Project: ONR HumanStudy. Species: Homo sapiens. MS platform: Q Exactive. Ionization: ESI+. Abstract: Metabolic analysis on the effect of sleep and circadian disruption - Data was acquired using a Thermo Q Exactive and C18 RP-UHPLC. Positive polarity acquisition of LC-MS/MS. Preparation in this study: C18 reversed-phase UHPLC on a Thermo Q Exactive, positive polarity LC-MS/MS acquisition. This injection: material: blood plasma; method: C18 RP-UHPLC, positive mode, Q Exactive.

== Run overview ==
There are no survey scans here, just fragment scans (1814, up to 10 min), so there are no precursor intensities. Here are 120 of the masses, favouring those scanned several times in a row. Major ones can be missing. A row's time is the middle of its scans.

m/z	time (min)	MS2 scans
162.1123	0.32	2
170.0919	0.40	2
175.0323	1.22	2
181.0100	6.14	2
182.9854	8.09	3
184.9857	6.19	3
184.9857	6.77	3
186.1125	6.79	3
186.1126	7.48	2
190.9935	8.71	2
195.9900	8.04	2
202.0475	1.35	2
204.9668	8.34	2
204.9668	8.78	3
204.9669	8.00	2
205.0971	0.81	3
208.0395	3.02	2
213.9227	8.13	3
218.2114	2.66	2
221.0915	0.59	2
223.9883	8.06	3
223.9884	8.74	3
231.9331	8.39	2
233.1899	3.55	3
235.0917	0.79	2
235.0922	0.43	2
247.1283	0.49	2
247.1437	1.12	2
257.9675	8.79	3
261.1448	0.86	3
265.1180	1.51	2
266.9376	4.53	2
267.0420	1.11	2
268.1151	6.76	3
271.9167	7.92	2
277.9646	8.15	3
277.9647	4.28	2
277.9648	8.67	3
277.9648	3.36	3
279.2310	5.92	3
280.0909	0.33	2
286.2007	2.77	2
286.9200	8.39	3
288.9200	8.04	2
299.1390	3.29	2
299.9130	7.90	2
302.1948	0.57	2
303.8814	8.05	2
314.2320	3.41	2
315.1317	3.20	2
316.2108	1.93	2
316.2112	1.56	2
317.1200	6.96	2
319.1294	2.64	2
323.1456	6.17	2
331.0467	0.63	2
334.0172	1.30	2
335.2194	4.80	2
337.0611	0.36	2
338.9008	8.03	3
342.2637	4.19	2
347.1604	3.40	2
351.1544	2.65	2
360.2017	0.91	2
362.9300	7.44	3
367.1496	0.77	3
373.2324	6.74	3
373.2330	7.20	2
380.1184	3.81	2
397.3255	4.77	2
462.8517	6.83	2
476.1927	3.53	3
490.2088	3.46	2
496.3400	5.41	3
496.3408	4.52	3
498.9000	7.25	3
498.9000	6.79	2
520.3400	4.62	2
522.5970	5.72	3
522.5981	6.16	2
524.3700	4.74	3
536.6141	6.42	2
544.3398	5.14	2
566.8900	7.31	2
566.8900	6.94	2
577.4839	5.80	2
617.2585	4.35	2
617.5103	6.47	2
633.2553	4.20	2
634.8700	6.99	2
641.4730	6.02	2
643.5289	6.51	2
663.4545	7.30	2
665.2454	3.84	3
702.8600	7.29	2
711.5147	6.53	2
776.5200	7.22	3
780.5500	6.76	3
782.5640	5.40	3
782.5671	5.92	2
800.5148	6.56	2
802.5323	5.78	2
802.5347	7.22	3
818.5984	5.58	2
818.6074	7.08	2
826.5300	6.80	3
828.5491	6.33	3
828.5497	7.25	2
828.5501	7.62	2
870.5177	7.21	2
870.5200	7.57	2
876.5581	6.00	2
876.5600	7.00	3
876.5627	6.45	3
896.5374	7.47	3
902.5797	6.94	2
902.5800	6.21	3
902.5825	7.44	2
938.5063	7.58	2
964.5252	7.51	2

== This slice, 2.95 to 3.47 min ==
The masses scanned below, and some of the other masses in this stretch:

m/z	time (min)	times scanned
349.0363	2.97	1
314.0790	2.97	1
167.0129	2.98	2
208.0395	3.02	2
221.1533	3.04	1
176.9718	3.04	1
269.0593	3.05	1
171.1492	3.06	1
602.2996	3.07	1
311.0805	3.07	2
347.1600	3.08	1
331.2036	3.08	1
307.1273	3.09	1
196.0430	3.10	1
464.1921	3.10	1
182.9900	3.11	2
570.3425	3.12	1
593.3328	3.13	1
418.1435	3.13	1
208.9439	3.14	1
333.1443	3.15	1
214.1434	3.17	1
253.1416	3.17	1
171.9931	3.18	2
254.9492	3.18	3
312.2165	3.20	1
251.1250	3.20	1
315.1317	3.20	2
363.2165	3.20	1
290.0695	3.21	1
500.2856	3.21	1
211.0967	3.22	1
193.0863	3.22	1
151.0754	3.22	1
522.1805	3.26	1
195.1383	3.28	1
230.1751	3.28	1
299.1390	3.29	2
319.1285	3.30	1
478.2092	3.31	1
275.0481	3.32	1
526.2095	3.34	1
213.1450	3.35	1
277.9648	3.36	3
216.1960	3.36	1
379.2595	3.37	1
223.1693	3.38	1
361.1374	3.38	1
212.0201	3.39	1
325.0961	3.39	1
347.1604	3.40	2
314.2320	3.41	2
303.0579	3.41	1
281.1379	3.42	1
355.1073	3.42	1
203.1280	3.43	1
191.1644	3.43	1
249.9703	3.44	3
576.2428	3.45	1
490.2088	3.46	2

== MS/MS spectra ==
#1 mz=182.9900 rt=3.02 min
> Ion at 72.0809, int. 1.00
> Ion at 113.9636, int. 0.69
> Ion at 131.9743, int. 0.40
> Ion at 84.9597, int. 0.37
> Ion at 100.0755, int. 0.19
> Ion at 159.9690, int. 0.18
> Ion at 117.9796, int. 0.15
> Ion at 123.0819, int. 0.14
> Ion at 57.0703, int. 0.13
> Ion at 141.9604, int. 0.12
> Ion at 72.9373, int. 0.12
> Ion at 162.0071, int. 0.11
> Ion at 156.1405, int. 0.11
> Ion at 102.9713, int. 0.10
Reads as inorganic or metal-containing ion. (p = 0.80)

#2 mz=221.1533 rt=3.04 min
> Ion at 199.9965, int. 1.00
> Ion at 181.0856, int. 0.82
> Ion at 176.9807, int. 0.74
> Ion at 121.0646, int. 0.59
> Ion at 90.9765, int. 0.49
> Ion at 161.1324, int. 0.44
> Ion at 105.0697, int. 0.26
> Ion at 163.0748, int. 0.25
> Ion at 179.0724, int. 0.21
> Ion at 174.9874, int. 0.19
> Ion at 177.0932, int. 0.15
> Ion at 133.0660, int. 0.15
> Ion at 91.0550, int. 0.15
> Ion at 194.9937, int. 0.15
Best ion formula, uncertain: C14H21O2+. Much of the strong signal is not assigned to this ion.

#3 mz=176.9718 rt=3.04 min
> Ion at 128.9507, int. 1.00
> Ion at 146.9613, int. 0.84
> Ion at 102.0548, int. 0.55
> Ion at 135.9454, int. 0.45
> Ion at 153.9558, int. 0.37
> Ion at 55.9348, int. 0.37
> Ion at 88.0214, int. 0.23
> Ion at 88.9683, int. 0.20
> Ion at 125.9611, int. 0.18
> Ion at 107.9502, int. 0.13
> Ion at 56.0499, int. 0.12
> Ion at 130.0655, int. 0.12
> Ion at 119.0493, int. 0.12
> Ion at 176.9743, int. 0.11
Reads as inorganic or metal-containing ion. (p = 0.80)

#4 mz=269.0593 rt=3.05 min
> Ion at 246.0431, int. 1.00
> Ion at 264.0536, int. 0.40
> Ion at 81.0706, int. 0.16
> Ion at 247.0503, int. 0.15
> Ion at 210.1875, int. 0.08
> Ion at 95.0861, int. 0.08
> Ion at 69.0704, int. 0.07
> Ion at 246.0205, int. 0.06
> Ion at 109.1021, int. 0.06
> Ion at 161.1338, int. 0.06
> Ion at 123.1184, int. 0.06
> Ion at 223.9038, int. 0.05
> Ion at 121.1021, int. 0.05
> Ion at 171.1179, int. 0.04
Fragments with one fitting formula: 109.1021 C8H13+, 95.0861 C7H11+, 81.0706 C6H9+, 69.0704 C5H9+.

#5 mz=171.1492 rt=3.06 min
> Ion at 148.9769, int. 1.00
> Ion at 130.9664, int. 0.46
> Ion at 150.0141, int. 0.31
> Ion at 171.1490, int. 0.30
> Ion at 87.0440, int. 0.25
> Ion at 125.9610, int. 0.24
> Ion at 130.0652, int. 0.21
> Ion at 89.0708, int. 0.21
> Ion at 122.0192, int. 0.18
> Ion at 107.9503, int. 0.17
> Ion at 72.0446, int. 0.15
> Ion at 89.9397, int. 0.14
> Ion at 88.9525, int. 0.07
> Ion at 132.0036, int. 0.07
Best ion formula, uncertain: C9H19N2O+. This scan alone may not settle the call. Much of the strong signal is not assigned to this ion.

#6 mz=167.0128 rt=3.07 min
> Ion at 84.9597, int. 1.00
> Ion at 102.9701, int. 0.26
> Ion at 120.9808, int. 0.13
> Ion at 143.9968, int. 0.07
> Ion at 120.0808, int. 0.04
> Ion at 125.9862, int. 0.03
Reads as inorganic or metal-containing ion. (p = 0.80)

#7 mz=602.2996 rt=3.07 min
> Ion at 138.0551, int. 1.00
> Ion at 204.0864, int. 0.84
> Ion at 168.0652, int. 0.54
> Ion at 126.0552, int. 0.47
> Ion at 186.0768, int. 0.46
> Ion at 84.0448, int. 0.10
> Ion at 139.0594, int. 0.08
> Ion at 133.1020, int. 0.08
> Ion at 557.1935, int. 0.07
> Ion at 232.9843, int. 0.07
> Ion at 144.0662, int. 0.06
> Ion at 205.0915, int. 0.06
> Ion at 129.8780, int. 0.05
Best ion formula, uncertain: C29H48NO10S+. (p = 0.61).
Peak formulas, by exact mass: 84.0448 C4H6NO+; 126.0552 C6H8NO2+; 133.1020 C10H13+; 138.0551 C7H8NO2+; 144.0662 C6H10NO3+; 168.0652 C8H10NO3+; 186.0768 C8H12NO4+; 204.0864 C8H14NO5+

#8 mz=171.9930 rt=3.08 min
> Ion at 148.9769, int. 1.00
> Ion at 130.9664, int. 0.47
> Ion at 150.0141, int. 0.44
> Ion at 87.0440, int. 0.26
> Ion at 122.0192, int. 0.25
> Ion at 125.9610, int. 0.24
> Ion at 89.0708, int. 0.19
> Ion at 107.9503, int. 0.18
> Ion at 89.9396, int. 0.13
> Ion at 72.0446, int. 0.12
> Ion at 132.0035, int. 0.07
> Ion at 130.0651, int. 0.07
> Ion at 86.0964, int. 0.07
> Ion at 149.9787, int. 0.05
Reads as inorganic or metal-containing ion. (p = 0.80)

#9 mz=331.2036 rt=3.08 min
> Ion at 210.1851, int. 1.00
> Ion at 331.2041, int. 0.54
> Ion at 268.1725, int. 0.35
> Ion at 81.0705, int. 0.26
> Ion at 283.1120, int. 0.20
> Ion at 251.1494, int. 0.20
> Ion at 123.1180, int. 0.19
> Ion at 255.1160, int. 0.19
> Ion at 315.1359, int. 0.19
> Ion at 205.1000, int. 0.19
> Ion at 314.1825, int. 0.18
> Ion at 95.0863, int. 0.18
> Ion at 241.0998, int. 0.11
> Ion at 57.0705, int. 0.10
Best ion formula, uncertain: C16H31N2O3S+. (p = 0.79).
Peak formulas, by exact mass: 57.0705 C4H9+; 81.0705 C6H9+; 95.0863 C7H11+; 205.1000 C8H17N2O2S+; 210.1851 C13H24NO+; 268.1725 C15H26NOS+; 331.2041 C16H31N2O3S+ (precursor)

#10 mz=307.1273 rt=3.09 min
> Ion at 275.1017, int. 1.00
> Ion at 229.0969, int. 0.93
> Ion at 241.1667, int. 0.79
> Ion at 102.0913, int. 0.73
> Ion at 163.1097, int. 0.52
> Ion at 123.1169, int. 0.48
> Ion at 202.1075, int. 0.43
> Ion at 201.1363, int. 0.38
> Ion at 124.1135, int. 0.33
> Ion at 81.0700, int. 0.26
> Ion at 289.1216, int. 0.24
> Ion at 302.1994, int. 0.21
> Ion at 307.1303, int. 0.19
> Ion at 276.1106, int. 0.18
C15H19N2O5+; most likely C15H18N2O5 as [M+H]+. No structure assigned. This scan alone may not settle the call. (p = 0.78).
Peak formulas, by exact mass: 81.0700 C6H9+; 102.0913 C5H12NO+; 123.1169 C9H15+; 202.1075 C9H16NO4+; 229.0969 C13H13N2O2+; 275.1017 C14H15N2O4+; 276.1106 C14H16N2O4+•; 307.1303 C15H19N2O5+ (precursor)

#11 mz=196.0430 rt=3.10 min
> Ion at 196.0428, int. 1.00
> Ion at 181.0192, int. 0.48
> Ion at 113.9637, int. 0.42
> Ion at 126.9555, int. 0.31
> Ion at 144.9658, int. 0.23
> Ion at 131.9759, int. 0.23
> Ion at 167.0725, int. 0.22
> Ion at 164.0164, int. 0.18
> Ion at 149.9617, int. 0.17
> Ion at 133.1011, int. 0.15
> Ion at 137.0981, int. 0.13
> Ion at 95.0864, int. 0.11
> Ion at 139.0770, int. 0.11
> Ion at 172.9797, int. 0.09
Best ion formula, uncertain: C9H10NO2S+. This spectrum alone may not be enough to confirm it.

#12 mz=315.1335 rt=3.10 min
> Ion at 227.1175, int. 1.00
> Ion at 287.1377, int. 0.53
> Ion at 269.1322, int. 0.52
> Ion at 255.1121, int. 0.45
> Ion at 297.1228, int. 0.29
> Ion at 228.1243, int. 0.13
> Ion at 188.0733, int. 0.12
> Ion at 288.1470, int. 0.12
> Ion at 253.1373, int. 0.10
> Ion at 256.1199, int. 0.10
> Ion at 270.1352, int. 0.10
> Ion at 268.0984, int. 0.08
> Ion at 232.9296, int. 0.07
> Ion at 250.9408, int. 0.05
C17H19N2O4+; most likely C17H18N2O4 as [M+H]+. No structure assigned. (p = 0.79).
Ranked candidates for C17H18N2O4 [M+H]+: C=CC1=C(C)C(=O)NC1=Cc1[nH]c(C=O)c(CCC(=O)O)c1C, p=0.27; C=CC1=C(C)C(=Cc2[nH]c(C=O)c(CCC(=O)O)c2C)NC1=O, p=0.06; something else, p=0.67
Peak formulas, by exact mass: 227.1175 C14H15N2O+; 255.1121 C15H15N2O2+; 268.0984 C16H14NO3+; 287.1377 C16H19N2O3+; 297.1228 C17H17N2O3+

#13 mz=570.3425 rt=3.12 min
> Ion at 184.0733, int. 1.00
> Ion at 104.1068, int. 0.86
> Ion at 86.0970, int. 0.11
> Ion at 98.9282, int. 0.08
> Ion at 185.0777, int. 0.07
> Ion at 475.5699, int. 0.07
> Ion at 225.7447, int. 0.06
Tentatively the lipid LPC 18:1;O3 (C26H52NO10P, [M+H]+). (p = 0.94).
Peak formulas, by exact mass: 86.0970 C5H12N+; 104.1068 C5H14NO+; 184.0733 C5H15NO4P+

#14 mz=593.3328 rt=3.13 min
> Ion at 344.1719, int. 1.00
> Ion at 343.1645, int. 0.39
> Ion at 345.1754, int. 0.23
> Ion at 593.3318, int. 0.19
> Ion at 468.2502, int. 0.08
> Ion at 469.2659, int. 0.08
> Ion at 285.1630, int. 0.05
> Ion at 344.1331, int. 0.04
C33H45N4O6+; most likely C33H44N4O6 as [M+H]+. No structure assigned. (p = 0.73). Likely class: Tetrapyrroles and derivatives.
Ranked candidates for C33H44N4O6 [M+H]+: CCC1=C(C)C(Cc2[nH]c(C=C3N=C(CC4NC(=O)C(C)C4CC)C(C)=C3CCC(=O)O)c(CCC(=O)O)c2C)NC1=O (in silico), p=0.16; something else, p=0.84
Peak formulas, by exact mass: 285.1630 C22H21+; 343.1645 C19H23N2O4+; 344.1719 C19H24N2O4+•; 593.3318 C33H45N4O6+ (precursor)

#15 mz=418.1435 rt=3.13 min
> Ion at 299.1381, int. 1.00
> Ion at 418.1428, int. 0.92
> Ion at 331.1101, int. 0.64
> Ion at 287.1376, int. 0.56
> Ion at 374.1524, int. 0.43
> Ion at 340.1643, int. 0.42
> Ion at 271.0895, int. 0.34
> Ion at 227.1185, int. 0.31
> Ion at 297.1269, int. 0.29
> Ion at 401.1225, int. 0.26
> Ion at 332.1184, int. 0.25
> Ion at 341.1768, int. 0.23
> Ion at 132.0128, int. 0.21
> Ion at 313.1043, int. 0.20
Precursor loses CO2 to 374.1524. Candidate ion formulas, none certain: C20H24N3O5S+ 0.57. The first would be C20H23N3O5S as [M+H]+. If C20H24N3O5S+: fragment formulas: 374.1524 C19H24N3O3S+, 340.1643 C19H22N3O3+, 331.1101 C17H19N2O3S+, 299.1381 C17H19N2O3+, 297.1269 C14H21N2O3S+, 287.1376 C16H19N2O3+, 271.0895 C15H15N2OS+, 227.1185 C14H15N2O+.

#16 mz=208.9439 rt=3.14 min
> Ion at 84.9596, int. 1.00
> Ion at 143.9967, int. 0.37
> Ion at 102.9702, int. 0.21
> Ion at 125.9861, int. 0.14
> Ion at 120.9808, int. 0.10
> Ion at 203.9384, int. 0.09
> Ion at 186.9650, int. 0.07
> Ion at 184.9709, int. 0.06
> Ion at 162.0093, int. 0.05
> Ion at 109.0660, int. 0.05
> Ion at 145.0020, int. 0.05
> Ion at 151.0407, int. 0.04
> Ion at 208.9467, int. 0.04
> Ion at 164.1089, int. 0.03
Reads as inorganic or metal-containing ion. (p = 0.80)

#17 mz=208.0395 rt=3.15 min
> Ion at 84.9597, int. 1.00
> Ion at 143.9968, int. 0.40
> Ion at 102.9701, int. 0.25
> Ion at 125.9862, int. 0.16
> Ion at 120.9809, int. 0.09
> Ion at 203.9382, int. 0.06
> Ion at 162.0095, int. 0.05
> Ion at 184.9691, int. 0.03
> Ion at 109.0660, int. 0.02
Likely calcium adduct ion: CaC7H10N3O2+. (p = 0.80)

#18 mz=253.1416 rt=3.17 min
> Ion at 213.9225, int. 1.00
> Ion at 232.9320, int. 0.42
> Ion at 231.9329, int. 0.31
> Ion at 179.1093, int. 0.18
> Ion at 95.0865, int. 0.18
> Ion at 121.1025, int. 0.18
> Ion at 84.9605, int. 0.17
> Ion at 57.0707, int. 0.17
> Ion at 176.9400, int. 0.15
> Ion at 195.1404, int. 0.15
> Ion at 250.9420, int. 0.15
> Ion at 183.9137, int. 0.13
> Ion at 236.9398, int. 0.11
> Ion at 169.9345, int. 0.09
Best ion formula, uncertain: C14H21O4+. This spectrum alone may not be enough to confirm it. Much of the strong signal is not assigned to this ion.

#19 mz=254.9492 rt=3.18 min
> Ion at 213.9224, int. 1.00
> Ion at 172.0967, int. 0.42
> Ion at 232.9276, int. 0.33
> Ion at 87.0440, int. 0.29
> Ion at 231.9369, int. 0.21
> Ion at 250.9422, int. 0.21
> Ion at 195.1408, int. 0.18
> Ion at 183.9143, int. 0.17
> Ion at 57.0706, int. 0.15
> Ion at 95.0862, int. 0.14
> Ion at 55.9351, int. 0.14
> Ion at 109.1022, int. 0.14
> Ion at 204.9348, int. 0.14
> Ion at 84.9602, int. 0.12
Reads as inorganic or metal-containing ion. This scan alone may not settle the call. (p = 0.78)

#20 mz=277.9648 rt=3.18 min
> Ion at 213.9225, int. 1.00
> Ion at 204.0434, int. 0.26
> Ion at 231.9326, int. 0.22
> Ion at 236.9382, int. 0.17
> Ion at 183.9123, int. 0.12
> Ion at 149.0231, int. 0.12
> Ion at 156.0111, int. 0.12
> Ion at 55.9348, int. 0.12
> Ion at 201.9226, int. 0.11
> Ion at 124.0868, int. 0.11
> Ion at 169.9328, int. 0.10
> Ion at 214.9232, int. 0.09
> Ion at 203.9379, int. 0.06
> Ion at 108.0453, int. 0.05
Reads as inorganic or metal-containing ion. (p = 0.80)

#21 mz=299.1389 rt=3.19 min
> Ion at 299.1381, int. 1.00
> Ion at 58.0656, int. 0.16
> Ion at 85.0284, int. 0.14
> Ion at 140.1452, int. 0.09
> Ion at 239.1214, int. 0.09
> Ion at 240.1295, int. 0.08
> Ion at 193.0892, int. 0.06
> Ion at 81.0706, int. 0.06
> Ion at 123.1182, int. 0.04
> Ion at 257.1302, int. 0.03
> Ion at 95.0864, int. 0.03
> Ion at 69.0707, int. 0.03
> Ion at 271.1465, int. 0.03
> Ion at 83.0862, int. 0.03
Best ion formula, uncertain: C17H19N2O3+. This scan alone may not settle the call. (p = 0.71).
Peak formulas, by exact mass: 58.0656 C3H8N+; 69.0707 C5H9+; 81.0706 C6H9+; 83.0862 C6H11+; 85.0284 C4H5O2+; 95.0864 C7H11+; 193.0892 C14H11N+•; 299.1381 C17H19N2O3+ (precursor)

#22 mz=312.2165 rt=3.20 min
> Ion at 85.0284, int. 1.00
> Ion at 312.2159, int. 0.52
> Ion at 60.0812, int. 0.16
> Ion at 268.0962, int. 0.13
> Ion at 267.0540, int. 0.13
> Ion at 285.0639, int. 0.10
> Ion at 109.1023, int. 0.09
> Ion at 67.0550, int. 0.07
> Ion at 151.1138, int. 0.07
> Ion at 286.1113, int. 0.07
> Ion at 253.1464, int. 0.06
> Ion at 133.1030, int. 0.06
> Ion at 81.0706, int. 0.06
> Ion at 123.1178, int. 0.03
Best ion formula, uncertain: C17H30NO4+. This scan alone may not settle the call. (p = 0.80).
Peak formulas, by exact mass: 60.0812 C3H10N+; 67.0550 C5H7+; 81.0706 C6H9+; 85.0284 C4H5O2+; 312.2159 C17H30NO4+ (precursor)

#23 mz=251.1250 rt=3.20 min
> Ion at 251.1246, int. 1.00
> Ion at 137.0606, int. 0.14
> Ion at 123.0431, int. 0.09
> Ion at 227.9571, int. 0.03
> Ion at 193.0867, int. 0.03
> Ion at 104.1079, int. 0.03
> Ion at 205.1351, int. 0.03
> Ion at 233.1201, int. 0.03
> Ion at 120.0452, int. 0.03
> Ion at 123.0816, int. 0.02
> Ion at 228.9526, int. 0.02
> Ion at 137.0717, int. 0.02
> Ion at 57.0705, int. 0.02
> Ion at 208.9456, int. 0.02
Best ion formula, uncertain: C12H20NaO4+. This scan alone may not settle the call.

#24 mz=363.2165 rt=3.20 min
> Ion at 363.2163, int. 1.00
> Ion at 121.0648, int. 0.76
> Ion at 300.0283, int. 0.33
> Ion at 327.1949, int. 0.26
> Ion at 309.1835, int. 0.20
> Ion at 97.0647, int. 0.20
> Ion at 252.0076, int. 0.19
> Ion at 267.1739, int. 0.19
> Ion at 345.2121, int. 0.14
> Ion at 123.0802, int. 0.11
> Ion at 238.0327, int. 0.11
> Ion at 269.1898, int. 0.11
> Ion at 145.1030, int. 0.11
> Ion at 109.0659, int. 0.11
Composition C21H31O5+; not identified further. (p = 1.00). Likely class: Steroids and steroid derivatives.
Ranked candidates for C21H30O5 [M+H]+: 18-hydroxycorticosterone, CC12CCC(=O)C=C1CCC1C2C(O)CC2(CO)C(C(=O)CO)CCC12, p=0.27; 6beta,16alpha,17alpha-trihydroxyprogesterone, CC(=O)C1(O)C(O)CC2C3CC(O)C4=CC(=O)CCC4(C)C3CCC21C, p=0.12; Hydrocortisone, CC12CCC(=O)C=C1CCC1C2C(O)CC2(C)C1CCC2(O)C(=O)CO, p=0.06; CC12CCC(=O)C=C1CCC1C2C(O)CC23COC(O)(CO)C2CCC13, p=0.05; CC12CCC(=O)C=C1CCC1C2C(O)CC2(C)C(C(=O)C(O)O)CCC12, p=0.04; something else, p=0.46
Peak formulas, by exact mass: 97.0647 C6H9O+; 121.0648 C8H9O+; 123.0802 C8H11O+; 267.1739 C19H23O+; 269.1898 C19H25O+; 309.1835 C21H25O2+; 327.1949 C21H27O3+; 363.2163 C21H31O5+ (precursor)

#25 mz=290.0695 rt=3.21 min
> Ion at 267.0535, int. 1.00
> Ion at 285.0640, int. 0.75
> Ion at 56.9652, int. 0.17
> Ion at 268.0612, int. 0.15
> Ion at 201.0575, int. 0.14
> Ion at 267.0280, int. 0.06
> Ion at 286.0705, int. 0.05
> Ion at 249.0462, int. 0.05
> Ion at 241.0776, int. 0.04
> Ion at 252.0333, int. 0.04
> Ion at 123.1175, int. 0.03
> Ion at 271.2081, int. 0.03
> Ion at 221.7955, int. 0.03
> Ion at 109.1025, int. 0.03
Likely calcium adduct ion: CaC13H16NO4+. (p = 0.63)

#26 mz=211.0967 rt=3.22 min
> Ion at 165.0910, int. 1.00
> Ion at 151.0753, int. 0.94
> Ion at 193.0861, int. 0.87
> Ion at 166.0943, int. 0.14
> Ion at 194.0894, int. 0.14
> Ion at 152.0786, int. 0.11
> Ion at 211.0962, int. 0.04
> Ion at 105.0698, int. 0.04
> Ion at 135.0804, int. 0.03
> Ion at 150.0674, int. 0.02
Tentatively 3-(3,5-dimethoxyphenyl)propanoic acid, COc1cc(CCC(=O)O)cc(OC)c1 or a related isomer (C11H14O4, [M+H]+). (p = 0.51). Likely class: Phenylpropanoic acids.
Ranked candidates for C11H14O4 [M+H]+: 3-(3,5-dimethoxyphenyl)propanoic acid, COc1cc(CCC(=O)O)cc(OC)c1, p=0.38; something else, p=0.62
Peak formulas, by exact mass: 105.0698 C8H9+; 151.0753 C9H11O2+; 165.0910 C10H13O2+; 193.0861 C11H13O3+; 211.0962 C11H15O4+ (precursor)

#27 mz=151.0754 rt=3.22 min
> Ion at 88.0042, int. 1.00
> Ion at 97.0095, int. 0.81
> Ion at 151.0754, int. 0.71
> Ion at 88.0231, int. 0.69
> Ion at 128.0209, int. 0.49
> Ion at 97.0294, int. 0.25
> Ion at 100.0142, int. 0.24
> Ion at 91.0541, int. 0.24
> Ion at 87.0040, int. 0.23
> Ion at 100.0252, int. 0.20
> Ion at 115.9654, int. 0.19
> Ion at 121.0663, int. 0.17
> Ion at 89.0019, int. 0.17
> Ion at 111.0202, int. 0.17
Composition C9H11O2+; not identified further. Possibly formed in the source. Much of the strong signal is not assigned to this ion.

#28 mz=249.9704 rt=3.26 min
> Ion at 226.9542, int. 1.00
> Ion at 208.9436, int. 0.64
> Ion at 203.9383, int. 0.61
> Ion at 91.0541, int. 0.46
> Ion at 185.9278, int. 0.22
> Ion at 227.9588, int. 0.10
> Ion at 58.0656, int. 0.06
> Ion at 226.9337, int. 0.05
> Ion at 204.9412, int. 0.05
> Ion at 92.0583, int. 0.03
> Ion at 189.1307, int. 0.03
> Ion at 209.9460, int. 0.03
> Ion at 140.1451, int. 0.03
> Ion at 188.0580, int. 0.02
Reads as inorganic or metal-containing ion. (p = 0.80)

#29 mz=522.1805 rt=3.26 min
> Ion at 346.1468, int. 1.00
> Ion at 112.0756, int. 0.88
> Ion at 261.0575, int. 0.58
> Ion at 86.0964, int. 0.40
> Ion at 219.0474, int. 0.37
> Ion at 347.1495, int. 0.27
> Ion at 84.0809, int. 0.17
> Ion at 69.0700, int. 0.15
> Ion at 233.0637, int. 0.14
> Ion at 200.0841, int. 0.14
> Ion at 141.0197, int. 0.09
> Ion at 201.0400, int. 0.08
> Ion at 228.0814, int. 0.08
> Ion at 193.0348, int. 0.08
Precursor loses C6H8O6 to 346.1468. Fragments with one fitting formula: 86.0964 C5H12N+, 84.0809 C5H10N+, 69.0700 C5H9+.

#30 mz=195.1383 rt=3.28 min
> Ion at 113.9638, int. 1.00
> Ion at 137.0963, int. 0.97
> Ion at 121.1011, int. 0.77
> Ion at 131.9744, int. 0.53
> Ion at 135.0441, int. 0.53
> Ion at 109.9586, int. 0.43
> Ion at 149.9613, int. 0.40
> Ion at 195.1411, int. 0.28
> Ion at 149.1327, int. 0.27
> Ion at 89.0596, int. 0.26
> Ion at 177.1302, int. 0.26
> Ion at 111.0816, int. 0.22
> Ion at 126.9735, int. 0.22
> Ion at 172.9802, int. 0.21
C12H19O2+; most likely C12H18O2 as [M+H]+. No structure assigned.

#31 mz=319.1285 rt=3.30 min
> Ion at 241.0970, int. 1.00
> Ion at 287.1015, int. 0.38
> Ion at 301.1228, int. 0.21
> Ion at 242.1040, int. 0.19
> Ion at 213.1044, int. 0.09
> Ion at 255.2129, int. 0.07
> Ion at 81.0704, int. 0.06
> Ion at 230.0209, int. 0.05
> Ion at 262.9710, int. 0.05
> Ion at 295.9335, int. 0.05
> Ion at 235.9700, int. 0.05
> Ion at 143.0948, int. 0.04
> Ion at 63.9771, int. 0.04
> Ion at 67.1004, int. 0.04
C16H19N2O5+; most likely C16H18N2O5 as [M+H]+. No structure assigned. (p = 0.85).
Peak formulas, by exact mass: 81.0704 C6H9+; 241.0970 C14H13N2O2+; 242.1040 C14H14N2O2+•; 287.1015 C15H15N2O4+

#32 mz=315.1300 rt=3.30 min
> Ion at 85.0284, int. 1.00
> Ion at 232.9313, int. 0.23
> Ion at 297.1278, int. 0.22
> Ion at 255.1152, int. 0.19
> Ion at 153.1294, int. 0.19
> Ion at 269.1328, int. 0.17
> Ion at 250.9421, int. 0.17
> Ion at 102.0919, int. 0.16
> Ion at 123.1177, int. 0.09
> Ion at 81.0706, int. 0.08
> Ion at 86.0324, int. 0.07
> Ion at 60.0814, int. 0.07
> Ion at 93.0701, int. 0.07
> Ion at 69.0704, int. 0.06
Fragments with one fitting formula: 102.0919 C5H12NO+, 93.0701 C7H9+, 85.0284 C4H5O2+, 81.0706 C6H9+, 69.0704 C5H9+, 60.0814 C3H10N+.

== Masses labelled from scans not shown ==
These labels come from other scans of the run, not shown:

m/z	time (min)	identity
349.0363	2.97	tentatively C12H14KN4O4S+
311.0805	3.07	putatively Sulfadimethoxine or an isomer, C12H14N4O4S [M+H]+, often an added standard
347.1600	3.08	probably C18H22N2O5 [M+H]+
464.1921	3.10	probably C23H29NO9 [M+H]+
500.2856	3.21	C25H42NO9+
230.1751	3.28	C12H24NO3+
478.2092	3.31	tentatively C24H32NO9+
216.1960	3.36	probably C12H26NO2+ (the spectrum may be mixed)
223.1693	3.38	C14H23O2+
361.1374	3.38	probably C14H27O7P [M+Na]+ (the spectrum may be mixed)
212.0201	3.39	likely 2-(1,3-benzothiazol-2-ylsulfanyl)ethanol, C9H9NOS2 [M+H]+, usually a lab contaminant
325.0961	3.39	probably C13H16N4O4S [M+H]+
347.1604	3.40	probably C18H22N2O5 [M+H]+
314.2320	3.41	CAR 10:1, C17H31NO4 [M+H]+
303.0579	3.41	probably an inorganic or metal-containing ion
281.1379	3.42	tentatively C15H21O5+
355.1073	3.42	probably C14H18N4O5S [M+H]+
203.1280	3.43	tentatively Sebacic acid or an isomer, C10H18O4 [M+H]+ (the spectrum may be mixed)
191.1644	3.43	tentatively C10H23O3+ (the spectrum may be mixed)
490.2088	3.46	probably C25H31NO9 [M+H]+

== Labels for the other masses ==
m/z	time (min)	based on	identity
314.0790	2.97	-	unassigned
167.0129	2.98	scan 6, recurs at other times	probably an inorganic or metal-containing ion (perhaps background, or a peak's tail)
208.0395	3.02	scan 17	probably a calcium adduct ion
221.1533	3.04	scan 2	tentatively C14H21O2+ (the spectrum may be mixed)
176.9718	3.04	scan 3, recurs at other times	probably an inorganic or metal-containing ion (perhaps background, or a peak's tail)
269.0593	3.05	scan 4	unassigned
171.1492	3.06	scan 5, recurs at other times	tentatively C9H19N2O+ (the spectrum may be mixed) (perhaps background, or a peak's tail)
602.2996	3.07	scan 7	tentatively C29H48NO10S+
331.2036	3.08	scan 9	tentatively C16H31N2O3S+
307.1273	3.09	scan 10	probably C15H18N2O5 [M+H]+
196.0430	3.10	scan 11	tentatively C9H10NO2S+
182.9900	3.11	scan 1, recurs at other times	probably an inorganic or metal-containing ion (perhaps background, or a peak's tail)
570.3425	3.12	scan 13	tentatively LPC 18:1;O3, C26H52NO10P [M+H]+
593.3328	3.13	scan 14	probably C33H44N4O6 [M+H]+
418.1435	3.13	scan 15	unassigned
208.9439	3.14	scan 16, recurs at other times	probably an inorganic or metal-containing ion (perhaps background, or a peak's tail)
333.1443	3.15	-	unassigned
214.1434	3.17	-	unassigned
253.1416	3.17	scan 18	tentatively C14H21O4+ (the spectrum may be mixed)
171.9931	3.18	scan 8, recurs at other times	probably an inorganic or metal-containing ion (perhaps background, or a peak's tail)
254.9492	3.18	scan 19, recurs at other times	probably an inorganic or metal-containing ion (perhaps background, or a peak's tail)
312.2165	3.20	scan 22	tentatively C17H30NO4+
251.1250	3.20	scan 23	tentatively C12H20NaO4+
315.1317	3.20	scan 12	probably C17H18N2O4 [M+H]+
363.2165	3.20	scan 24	C21H31O5+
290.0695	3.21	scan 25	probably a calcium adduct ion
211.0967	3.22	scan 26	tentatively 3-(3,5-dimethoxyphenyl)propanoic acid or an isomer, C11H14O4 [M+H]+
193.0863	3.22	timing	probably [M+H-H2O]+ of the molecule that gives 211.0967 (tentatively 3-(3,5-dimethoxyphenyl)propanoic acid or an isomer)
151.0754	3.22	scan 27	probably C9H11O2+ (the spectrum may be mixed)
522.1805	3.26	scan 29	unassigned
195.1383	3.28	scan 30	probably C12H18O2 [M+H]+
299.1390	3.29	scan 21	tentatively C17H19N2O3+
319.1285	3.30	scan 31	probably C16H18N2O5 [M+H]+
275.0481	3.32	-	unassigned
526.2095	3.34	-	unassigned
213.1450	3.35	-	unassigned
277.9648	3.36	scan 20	probably an inorganic or metal-containing ion
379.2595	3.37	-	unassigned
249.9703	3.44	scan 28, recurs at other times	probably an inorganic or metal-containing ion (perhaps background, or a peak's tail)
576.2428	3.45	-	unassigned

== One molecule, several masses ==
- At 3.22 min, 2 masses probably come from one molecule, tentatively 3-(3,5-dimethoxyphenyl)propanoic acid or an isomer (C11H14O4): 211.0967 [M+H]+ and 193.0863 [M+H-H2O]+.